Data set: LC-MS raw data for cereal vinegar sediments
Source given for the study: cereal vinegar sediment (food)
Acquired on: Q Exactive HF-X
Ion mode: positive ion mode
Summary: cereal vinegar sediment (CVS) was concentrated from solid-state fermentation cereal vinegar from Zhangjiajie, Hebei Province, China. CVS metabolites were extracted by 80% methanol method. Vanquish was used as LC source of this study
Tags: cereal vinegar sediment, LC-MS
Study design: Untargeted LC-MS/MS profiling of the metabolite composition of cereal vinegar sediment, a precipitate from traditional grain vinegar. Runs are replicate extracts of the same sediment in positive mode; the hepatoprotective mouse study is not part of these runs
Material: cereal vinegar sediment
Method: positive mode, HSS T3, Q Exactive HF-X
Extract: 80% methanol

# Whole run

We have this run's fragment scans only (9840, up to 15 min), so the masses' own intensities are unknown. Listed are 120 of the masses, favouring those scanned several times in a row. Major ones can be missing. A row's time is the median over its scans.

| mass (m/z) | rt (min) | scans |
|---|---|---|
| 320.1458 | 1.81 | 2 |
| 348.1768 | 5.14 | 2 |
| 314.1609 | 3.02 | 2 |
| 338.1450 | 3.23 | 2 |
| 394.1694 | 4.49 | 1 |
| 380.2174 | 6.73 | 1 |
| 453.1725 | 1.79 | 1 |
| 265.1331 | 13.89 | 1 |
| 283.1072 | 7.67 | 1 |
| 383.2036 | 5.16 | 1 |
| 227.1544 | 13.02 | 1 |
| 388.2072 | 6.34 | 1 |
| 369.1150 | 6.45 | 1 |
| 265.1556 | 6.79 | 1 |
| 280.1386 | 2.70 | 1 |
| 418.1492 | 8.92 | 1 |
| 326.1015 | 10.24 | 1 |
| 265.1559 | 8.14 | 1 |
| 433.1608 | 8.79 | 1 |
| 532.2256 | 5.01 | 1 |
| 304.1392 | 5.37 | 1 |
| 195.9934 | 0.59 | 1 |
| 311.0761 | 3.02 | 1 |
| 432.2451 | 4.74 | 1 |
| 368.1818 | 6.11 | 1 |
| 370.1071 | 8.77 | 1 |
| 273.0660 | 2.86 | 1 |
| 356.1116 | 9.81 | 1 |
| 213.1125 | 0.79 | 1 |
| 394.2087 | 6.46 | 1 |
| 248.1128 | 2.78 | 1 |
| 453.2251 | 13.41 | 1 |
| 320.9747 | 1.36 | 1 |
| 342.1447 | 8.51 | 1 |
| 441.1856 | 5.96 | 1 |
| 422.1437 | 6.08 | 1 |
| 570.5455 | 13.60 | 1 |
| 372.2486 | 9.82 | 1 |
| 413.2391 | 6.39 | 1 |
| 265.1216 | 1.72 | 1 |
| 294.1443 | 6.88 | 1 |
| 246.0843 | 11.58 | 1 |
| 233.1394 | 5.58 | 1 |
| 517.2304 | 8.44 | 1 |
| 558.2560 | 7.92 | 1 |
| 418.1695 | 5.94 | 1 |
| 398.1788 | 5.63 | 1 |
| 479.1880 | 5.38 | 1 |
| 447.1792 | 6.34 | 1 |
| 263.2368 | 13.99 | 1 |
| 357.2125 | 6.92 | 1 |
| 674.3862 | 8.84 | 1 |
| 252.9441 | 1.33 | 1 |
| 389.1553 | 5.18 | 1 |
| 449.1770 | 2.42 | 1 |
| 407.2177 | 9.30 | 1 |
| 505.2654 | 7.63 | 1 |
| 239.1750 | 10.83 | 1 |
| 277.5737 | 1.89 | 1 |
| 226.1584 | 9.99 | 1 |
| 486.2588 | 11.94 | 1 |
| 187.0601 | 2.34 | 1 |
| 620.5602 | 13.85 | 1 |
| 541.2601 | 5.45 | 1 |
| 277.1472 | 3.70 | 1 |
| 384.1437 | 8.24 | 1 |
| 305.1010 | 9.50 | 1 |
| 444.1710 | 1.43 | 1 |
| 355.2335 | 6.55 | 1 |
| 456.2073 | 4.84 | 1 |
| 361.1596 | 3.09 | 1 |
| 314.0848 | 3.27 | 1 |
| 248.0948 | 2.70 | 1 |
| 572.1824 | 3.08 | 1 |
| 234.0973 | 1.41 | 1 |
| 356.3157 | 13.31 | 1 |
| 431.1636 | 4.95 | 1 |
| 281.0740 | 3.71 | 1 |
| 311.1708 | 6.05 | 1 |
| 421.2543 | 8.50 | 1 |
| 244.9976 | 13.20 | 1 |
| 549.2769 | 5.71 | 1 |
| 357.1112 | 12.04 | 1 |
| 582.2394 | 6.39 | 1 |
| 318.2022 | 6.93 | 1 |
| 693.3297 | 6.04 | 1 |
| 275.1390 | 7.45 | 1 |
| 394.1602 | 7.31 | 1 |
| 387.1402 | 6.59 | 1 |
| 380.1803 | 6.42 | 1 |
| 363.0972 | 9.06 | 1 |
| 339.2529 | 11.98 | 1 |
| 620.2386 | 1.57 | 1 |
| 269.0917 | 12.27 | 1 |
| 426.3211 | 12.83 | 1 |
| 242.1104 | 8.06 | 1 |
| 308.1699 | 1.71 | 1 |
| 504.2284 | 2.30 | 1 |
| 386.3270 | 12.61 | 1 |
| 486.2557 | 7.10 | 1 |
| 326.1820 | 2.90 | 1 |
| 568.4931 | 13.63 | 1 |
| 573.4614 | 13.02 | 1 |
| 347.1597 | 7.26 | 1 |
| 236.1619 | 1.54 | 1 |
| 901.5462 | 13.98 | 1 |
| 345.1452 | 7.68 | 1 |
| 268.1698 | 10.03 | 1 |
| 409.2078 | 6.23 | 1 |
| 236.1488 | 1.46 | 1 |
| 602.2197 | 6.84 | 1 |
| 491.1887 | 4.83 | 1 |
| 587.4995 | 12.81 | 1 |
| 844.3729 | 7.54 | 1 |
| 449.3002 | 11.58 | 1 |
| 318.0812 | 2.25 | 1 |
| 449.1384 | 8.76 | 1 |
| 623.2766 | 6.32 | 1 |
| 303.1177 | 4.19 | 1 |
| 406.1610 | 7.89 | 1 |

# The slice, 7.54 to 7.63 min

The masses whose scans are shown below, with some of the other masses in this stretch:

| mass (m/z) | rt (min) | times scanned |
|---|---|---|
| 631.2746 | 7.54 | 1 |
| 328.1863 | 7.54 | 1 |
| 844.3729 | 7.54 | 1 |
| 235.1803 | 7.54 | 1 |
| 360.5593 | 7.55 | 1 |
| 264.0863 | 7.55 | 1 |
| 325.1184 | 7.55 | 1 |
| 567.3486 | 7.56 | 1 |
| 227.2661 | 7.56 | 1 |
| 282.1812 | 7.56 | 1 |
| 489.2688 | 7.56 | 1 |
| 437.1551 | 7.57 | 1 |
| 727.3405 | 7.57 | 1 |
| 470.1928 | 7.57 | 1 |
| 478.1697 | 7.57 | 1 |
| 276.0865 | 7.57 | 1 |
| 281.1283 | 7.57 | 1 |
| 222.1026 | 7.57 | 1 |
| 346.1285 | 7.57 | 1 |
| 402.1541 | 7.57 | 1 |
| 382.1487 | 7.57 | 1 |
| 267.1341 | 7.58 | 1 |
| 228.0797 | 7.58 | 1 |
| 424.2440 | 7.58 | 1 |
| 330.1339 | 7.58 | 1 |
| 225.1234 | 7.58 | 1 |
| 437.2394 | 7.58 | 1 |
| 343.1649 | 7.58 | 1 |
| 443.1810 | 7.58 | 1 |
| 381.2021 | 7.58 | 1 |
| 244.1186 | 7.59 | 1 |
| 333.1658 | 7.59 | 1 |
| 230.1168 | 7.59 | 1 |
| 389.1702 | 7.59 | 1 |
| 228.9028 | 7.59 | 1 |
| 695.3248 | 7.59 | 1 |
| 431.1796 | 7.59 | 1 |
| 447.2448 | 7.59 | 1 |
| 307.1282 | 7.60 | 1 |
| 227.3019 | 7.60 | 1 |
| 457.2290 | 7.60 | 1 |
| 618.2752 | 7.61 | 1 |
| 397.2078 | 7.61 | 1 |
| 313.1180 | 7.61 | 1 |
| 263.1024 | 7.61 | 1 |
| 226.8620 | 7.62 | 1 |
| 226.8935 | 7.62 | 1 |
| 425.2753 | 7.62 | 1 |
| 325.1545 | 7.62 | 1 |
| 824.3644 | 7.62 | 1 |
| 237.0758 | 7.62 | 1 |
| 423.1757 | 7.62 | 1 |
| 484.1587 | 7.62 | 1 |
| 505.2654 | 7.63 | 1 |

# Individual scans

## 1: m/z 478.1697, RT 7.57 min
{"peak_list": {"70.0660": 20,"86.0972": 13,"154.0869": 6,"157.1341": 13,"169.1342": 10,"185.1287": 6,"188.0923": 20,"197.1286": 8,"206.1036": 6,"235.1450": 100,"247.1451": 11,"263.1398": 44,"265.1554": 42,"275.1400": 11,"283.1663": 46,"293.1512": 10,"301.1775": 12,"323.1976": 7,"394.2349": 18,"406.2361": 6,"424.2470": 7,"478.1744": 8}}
Small ions: 169.1342 C9H17N2O+, 157.1341 C8H17N2O+, 154.0869 C8H12NO2+, 86.0972 C5H12N+, 70.0660 C4H8N+. Formula: undetermined. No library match.

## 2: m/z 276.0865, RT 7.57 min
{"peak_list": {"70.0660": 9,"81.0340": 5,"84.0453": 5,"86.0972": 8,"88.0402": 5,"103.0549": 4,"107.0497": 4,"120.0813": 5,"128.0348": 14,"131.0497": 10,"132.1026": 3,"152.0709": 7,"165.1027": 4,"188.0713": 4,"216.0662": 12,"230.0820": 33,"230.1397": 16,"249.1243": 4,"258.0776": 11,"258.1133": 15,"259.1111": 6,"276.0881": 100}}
The ion is C14H14NO5+. This scan alone may not settle the call.
Assigned peaks:
- 276.0881 C14H14NO5+ precursor
- 258.0776 C14H12NO4+ (loss of H2O)
- 230.0820 C13H12NO3+ (loss of CH2O2)
- 216.0662 C12H10NO3+ (loss of C2H4O2)
- 188.0713 C11H10NO2+ (loss of C3H4O3)
- 152.0709 C8H10NO2+
- 131.0497 C9H7O+
- 128.0348 C5H6NO3+
- 120.0813 C8H10N+
- 107.0497 C7H7O+
- 103.0549 C8H7+
- 88.0402 C3H6NO2+
- 84.0453 C4H6NO+
- 81.0340 C5H5O+
- 70.0660 C4H8N+

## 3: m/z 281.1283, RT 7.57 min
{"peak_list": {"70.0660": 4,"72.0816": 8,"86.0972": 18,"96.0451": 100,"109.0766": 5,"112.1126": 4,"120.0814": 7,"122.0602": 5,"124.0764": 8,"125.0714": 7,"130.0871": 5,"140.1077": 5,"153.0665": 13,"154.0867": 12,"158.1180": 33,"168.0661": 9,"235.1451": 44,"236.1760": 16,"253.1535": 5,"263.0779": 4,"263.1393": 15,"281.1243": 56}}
Ion formula probably C17H17N2O2+.

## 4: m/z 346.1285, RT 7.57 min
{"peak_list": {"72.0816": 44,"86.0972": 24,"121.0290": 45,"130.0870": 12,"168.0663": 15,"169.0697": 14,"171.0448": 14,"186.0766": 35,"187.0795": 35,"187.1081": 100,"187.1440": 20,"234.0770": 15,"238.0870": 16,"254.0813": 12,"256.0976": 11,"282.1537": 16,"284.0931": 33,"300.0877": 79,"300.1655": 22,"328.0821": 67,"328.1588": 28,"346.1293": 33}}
Losses from the precursor: C2H6O to 300.0877. Small ions: 168.0663 C8H10NO3+, 130.0870 C6H12NO2+, 86.0972 C5H12N+, 72.0816 C4H10N+. Formula: undetermined. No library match.

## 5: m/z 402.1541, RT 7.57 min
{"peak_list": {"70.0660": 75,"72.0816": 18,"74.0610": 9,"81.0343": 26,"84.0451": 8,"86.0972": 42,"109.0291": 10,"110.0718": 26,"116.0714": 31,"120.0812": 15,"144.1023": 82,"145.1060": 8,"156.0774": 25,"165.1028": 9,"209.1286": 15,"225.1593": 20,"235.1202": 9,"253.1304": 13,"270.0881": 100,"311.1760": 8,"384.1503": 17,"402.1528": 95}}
Small ions: 165.1028 C9H13N2O+, 156.0774 C6H10N3O2+, 144.1023 C7H14NO2+, 120.0812 C8H10N+, 116.0714 C5H10NO2+, 110.0718 C5H8N3+, 109.0291 C6H5O2+, 86.0972 C5H12N+, 84.0451 C4H6NO+, 81.0343 C5H5O+, 72.0816 C4H10N+, 70.0660 C4H8N+. Formula: undetermined. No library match.

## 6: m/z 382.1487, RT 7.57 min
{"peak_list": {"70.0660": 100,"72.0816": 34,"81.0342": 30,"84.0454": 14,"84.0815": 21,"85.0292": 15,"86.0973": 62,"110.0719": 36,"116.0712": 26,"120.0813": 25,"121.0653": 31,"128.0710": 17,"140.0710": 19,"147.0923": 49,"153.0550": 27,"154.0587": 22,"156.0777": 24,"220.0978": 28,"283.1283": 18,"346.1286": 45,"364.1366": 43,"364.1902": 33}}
Losses from the precursor: 2 H2O to 346.1286, C6H10O5 to 220.0978. Small ions: 156.0777 C6H10N3O2+, 153.0550 C8H9O3+, 147.0923 C9H11N2+, 140.0710 C7H10NO2+, 128.0710 C6H10NO2+, 121.0653 C8H9O+, 120.0813 C8H10N+, 116.0712 C5H10NO2+, 110.0719 C5H8N3+, 86.0973 C5H12N+, 85.0292 C4H5O2+, 84.0815 C5H10N+, 81.0342 C5H5O+, 72.0816 C4H10N+, 70.0660 C4H8N+. Formula: undetermined. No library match.

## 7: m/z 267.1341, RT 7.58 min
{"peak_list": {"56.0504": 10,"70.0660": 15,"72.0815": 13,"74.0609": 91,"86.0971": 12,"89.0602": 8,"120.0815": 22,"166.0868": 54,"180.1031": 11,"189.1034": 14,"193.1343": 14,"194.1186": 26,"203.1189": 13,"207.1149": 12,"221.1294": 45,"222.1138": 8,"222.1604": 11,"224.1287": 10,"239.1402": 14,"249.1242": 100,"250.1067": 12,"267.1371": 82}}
The ion is C13H19N2O4+. Class: Carboxylic acids and derivatives.
Assigned peaks:
- 267.1371 C13H19N2O4+ precursor
- 249.1242 C13H17N2O3+ (loss of H2O)
- 239.1402 C12H19N2O3+ (loss of CO)
- 224.1287 C12H18NO3+ (loss of HNCO)
- 222.1138 C12H16NO3+ (loss of CH3NO)
- 221.1294 C12H17N2O2+ (loss of CH2O2)
- 203.1189 C12H15N2O+ (loss of CH2O2 + H2O)
- 194.1186 C11H16NO2+ (loss of C2H3NO2)
- 193.1343 C11H17N2O+ (loss of C2H2O3)
- 189.1034 C11H13N2O+ (loss of C2H6O3)
- 180.1031 C10H14NO2+ (loss of C3H5NO2)
- 166.0868 C9H12NO2+
- 120.0815 C8H10N+
- 89.0602 C4H9O2+
- 86.0971 C5H12N+
- 74.0609 C3H8NO+
- 72.0815 C4H10N+
- 70.0660 C4H8N+
- 56.0504 C3H6N+

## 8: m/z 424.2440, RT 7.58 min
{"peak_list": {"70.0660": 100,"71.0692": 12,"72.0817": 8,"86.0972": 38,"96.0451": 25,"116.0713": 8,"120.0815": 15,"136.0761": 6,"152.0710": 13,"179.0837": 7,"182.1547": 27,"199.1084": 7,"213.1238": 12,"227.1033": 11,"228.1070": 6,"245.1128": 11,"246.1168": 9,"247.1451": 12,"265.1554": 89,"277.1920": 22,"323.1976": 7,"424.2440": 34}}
Ion formula probably C21H34N3O6+.
Assigned peaks:
- 424.2440 C21H34N3O6+ precursor
- 323.1976 C17H27N2O4+
- 277.1920 C16H25N2O2+
- 265.1554 C14H21N2O3+
- 247.1451 C14H19N2O2+
- 227.1033 C10H15N2O4+
- 213.1238 C10H17N2O3+
- 199.1084 C9H15N2O3+
- 182.1547 C11H20NO+
- 152.0710 C8H10NO2+
- 136.0761 C8H10NO+
- 120.0815 C8H10N+
- 116.0713 C5H10NO2+
- 96.0451 C5H6NO+
- 86.0972 C5H12N+
- 72.0817 C4H10N+
- 70.0660 C4H8N+

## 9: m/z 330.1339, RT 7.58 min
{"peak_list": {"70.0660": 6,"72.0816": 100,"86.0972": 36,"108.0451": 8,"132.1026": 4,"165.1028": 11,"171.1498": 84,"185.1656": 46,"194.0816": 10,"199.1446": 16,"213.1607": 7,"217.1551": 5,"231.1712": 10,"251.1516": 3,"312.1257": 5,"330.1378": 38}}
Ion formula probably C18H20NO5+. This scan alone may not settle the call.

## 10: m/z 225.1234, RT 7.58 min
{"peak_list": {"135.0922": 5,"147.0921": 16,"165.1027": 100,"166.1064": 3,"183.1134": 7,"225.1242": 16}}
The ion is C11H17N2O3+.
Assigned peaks:
- 225.1242 C11H17N2O3+ precursor
- 183.1134 C9H15N2O2+ (loss of C2H2O)
- 165.1027 C9H13N2O+ (loss of C2H4O2)
- 147.0921 C9H11N2+ (loss of C2H6O3)
- 135.0922 C8H11N2+ (loss of C3H6O3)

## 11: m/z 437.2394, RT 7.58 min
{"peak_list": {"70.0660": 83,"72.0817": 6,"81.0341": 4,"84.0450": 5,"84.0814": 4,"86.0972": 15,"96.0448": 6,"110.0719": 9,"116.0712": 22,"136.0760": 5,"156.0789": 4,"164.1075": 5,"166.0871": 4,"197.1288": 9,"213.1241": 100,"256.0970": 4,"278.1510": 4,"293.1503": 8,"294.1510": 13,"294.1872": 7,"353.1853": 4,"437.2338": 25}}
Ion C21H33N4O6+, likely [M+H]+ of C21H32N4O6; structure open. Class: Polypeptides.
Assigned peaks:
- 294.1872 C20H24NO+
- 294.1510 C19H20NO2+
- 293.1503 C15H21N2O4+
- 278.1510 C14H20N3O3+
- 213.1241 C10H17N2O3+
- 197.1288 C10H17N2O2+
- 164.1075 C10H14NO+
- 136.0760 C8H10NO+
- 116.0712 C5H10NO2+
- 110.0719 C5H8N3+
- 96.0448 C5H6NO+
- 86.0972 C5H12N+
- 84.0814 C5H10N+
- 84.0450 C4H6NO+
- 81.0341 C5H5O+
- 72.0817 C4H10N+
- 70.0660 C4H8N+

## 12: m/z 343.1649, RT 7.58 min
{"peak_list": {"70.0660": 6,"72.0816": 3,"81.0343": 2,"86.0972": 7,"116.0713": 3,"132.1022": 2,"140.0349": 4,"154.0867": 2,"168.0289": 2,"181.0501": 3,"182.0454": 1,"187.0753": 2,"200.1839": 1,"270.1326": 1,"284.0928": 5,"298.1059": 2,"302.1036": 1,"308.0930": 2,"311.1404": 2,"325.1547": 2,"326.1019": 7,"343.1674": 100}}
Ion formula probably C19H23N2O4+.
Assigned peaks:
- 343.1674 C19H23N2O4+ precursor
- 311.1404 C18H19N2O3+ (loss of CH4O)
- 284.0928 C16H14NO4+ (loss of C3H9N)
- 187.0753 C12H11O2+
- 182.0454 C8H8NO4+
- 181.0501 C9H9O4+
- 154.0867 C8H12NO2+
- 140.0349 C6H6NO3+
- 132.1022 C6H14NO2+
- 116.0713 C5H10NO2+
- 86.0972 C5H12N+
- 81.0343 C5H5O+
- 72.0816 C4H10N+
- 70.0660 C4H8N+

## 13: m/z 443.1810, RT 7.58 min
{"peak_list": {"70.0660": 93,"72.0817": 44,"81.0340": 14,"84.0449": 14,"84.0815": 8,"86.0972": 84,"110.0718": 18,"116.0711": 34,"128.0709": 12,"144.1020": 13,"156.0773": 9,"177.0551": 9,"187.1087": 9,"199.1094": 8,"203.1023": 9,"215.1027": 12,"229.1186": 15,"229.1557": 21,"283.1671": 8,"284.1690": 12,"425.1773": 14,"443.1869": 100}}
Small ions: 156.0773 C6H10N3O2+, 128.0709 C6H10NO2+, 116.0711 C5H10NO2+, 110.0718 C5H8N3+, 86.0972 C5H12N+, 84.0815 C5H10N+, 84.0449 C4H6NO+, 81.0340 C5H5O+, 70.0660 C4H8N+. Formula: undetermined. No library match.

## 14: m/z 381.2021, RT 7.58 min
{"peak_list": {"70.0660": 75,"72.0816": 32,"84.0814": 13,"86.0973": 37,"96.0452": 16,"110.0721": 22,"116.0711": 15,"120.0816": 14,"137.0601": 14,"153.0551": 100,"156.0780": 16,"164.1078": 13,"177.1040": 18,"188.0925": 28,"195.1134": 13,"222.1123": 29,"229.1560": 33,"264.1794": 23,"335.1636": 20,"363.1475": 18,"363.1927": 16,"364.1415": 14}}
Ion formula probably C19H29N2O6+.
Assigned peaks:
- 363.1927 C19H27N2O5+ (loss of H2O)
- 229.1560 C11H21N2O3+
- 195.1134 C10H15N2O2+
- 188.0925 C8H14NO4+
- 177.1040 C10H13N2O+
- 164.1078 C10H14NO+
- 153.0551 C8H9O3+
- 137.0601 C8H9O2+
- 120.0816 C8H10N+
- 116.0711 C5H10NO2+
- 96.0452 C5H6NO+
- 86.0973 C5H12N+
- 84.0814 C5H10N+
- 72.0816 C4H10N+
- 70.0660 C4H8N+

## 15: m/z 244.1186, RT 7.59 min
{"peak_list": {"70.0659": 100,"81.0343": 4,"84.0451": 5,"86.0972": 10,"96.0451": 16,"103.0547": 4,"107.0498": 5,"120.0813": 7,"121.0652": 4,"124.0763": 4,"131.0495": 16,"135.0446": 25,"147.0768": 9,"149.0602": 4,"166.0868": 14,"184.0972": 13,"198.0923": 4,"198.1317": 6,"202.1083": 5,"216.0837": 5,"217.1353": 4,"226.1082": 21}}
Ion C11H18NO5+, likely [M+H]+ of C11H17NO5; structure open.
Assigned peaks:
- 226.1082 C11H16NO4+ (loss of H2O)
- 202.1083 C9H16NO4+ (loss of C2H2O)
- 184.0972 C9H14NO3+ (loss of C2H4O2)
- 166.0868 C9H12NO2+ (loss of C2H6O3)
- 135.0446 C8H7O2+
- 131.0495 C9H7O+
- 120.0813 C8H10N+
- 107.0498 C7H7O+
- 96.0451 C5H6NO+
- 86.0972 C5H12N+
- 84.0451 C4H6NO+
- 81.0343 C5H5O+
- 70.0659 C4H8N+

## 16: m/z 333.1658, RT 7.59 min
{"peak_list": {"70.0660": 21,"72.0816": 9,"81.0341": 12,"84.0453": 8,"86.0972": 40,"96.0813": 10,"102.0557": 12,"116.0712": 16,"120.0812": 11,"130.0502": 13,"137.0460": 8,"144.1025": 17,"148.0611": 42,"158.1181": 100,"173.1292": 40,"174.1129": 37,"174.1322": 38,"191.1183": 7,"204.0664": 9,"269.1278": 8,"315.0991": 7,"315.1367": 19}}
Ion C14H25N2O7+, likely [M+H]+ of C14H24N2O7; structure open.
Assigned peaks:
- 204.0664 C11H10NO3+
- 191.1183 C11H15N2O+
- 174.1129 C8H16NO3+
- 173.1292 C8H17N2O2+
- 158.1181 C8H16NO2+
- 148.0611 C5H10NO4+
- 144.1025 C7H14NO2+
- 137.0460 C4H9O5+
- 130.0502 C5H8NO3+
- 120.0812 C8H10N+
- 116.0712 C5H10NO2+
- 102.0557 C4H8NO2+
- 96.0813 C6H10N+
- 86.0972 C5H12N+
- 84.0453 C4H6NO+
- 81.0341 C5H5O+
- 72.0816 C4H10N+
- 70.0660 C4H8N+

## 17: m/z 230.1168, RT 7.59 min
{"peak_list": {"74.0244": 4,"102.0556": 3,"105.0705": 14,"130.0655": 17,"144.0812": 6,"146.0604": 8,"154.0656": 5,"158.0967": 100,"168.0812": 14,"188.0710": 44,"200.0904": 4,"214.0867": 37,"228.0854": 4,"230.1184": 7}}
Losses from the precursor: C3H6 to 188.0710. Small ions: 158.0967 C11H12N+, 146.0604 C9H8NO+, 144.0812 C10H10N+, 130.0655 C9H8N+, 105.0705 C8H9+. Ranked ion formulas (unconfirmed): C14H16NO2+ 0.44. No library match.

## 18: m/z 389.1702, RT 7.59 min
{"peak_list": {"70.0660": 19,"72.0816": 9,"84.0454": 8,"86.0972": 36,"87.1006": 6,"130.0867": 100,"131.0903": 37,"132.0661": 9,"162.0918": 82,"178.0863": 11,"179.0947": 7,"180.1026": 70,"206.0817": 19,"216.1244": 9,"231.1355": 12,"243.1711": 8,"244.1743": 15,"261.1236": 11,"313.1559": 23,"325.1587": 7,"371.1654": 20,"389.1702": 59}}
Small ions: 132.0661 C5H10NO3+, 130.0867 C6H12NO2+, 86.0972 C5H12N+, 72.0816 C4H10N+, 70.0660 C4H8N+. Ranked ion formulas (unconfirmed): C20H25N2O6+ 0.45. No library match.

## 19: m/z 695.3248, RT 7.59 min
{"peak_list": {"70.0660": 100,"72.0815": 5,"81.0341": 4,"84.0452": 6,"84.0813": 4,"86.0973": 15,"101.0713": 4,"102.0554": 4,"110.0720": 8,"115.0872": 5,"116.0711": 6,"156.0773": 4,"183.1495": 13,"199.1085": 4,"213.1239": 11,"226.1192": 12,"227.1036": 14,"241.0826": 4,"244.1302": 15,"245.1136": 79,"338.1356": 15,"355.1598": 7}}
Small ions: 116.0711 C5H10NO2+, 115.0872 C5H11N2O+, 110.0720 C5H8N3+, 86.0973 C5H12N+, 84.0452 C4H6NO+, 70.0660 C4H8N+. Formula: undetermined. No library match.

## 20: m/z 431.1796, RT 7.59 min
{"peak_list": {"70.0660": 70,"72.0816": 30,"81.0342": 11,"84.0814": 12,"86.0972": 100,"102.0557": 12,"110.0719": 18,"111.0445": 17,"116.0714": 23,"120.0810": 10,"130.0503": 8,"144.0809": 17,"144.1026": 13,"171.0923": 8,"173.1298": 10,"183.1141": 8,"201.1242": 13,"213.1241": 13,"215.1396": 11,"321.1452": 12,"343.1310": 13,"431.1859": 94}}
Small ions: 173.1298 C8H17N2O2+, 171.0923 C11H11N2+, 144.1026 C7H14NO2+, 144.0809 C10H10N+, 130.0503 C5H8NO3+, 120.0810 C8H10N+, 116.0714 C5H10NO2+, 111.0445 C6H7O2+, 110.0719 C5H8N3+, 102.0557 C4H8NO2+, 86.0972 C5H12N+, 84.0814 C5H10N+, 81.0342 C5H5O+, 72.0816 C4H10N+, 70.0660 C4H8N+. Formula: undetermined. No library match.

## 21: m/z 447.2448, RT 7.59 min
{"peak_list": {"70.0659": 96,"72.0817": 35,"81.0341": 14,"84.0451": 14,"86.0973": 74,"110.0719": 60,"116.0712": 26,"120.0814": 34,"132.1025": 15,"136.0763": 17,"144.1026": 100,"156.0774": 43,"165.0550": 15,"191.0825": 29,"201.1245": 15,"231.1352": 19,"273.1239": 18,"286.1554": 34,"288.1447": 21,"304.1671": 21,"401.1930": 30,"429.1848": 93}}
Small ions: 156.0774 C6H10N3O2+, 144.1026 C7H14NO2+, 136.0763 C8H10NO+, 132.1025 C6H14NO2+, 120.0814 C8H10N+, 116.0712 C5H10NO2+, 110.0719 C5H8N3+, 86.0973 C5H12N+, 84.0451 C4H6NO+, 81.0341 C5H5O+, 70.0659 C4H8N+. Formula: undetermined. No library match.

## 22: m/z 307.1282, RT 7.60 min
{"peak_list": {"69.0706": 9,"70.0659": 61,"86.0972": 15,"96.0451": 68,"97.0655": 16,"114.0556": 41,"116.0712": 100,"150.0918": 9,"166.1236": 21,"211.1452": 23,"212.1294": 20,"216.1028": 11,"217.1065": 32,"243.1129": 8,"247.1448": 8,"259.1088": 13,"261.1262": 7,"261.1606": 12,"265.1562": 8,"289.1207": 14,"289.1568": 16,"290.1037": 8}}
Ion formula probably C15H19N2O5+.
Assigned peaks:
- 290.1037 C15H16NO5+ (loss of NH3)
- 259.1088 C14H15N2O3+ (loss of CH4O2)
- 216.1028 C13H14NO2+ (loss of C2H5NO3)
- 166.1236 C10H16NO+
- 150.0918 C9H12NO+
- 116.0712 C5H10NO2+
- 114.0556 C5H8NO2+
- 97.0655 C6H9O+
- 96.0451 C5H6NO+
- 86.0972 C5H12N+
- 70.0659 C4H8N+
- 69.0706 C5H9+

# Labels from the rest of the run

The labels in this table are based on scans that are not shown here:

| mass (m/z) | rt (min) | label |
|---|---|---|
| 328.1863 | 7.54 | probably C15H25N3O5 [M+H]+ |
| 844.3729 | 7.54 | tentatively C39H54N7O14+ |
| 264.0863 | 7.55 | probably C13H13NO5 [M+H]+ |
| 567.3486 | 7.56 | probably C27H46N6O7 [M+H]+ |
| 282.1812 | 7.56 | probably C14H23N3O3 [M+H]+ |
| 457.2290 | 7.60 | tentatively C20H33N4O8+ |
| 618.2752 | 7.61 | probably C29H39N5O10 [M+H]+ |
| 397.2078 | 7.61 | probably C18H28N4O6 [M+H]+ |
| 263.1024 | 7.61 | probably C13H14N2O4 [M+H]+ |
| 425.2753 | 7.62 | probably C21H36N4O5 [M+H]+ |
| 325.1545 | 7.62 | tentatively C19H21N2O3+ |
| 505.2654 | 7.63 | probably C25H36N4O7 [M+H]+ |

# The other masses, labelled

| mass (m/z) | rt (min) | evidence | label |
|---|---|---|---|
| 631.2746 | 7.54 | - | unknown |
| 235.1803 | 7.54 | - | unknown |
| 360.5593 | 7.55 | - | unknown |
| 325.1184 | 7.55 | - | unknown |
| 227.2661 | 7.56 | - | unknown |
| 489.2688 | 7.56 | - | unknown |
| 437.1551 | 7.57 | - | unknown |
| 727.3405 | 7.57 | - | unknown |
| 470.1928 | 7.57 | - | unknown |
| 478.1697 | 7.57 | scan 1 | unknown |
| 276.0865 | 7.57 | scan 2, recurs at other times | probably C14H14NO5+ (perhaps background, or a peak's tail) |
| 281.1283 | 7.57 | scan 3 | tentatively C17H17N2O2+ |
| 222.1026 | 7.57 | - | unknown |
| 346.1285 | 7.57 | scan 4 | unknown |
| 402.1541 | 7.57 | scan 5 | unknown |
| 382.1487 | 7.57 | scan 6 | unknown |
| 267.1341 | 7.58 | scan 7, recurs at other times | C13H19N2O4+ (perhaps background, or a peak's tail) |
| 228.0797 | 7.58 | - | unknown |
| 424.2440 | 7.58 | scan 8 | tentatively C21H34N3O6+ |
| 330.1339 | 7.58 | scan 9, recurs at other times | tentatively C18H20NO5+ (perhaps background, or a peak's tail) |
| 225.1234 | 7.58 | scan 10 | C11H17N2O3+ |
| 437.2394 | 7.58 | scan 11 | probably C21H32N4O6 [M+H]+ |
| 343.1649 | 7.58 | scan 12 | tentatively C19H23N2O4+ |
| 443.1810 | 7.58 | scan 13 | unknown |
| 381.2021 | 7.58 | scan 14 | tentatively C19H29N2O6+ |
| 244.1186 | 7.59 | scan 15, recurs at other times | probably C11H17NO5 [M+H]+ (perhaps background, or a peak's tail) |
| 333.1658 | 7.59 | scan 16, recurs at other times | probably C14H24N2O7 [M+H]+ (perhaps background, or a peak's tail) |
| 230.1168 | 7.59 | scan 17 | unknown |
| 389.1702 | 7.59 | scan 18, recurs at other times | unknown (perhaps background, or a peak's tail) |
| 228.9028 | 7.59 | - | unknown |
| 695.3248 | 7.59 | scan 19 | unknown |
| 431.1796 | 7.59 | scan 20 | unknown |
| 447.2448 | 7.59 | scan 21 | unknown |
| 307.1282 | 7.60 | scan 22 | tentatively C15H19N2O5+ |
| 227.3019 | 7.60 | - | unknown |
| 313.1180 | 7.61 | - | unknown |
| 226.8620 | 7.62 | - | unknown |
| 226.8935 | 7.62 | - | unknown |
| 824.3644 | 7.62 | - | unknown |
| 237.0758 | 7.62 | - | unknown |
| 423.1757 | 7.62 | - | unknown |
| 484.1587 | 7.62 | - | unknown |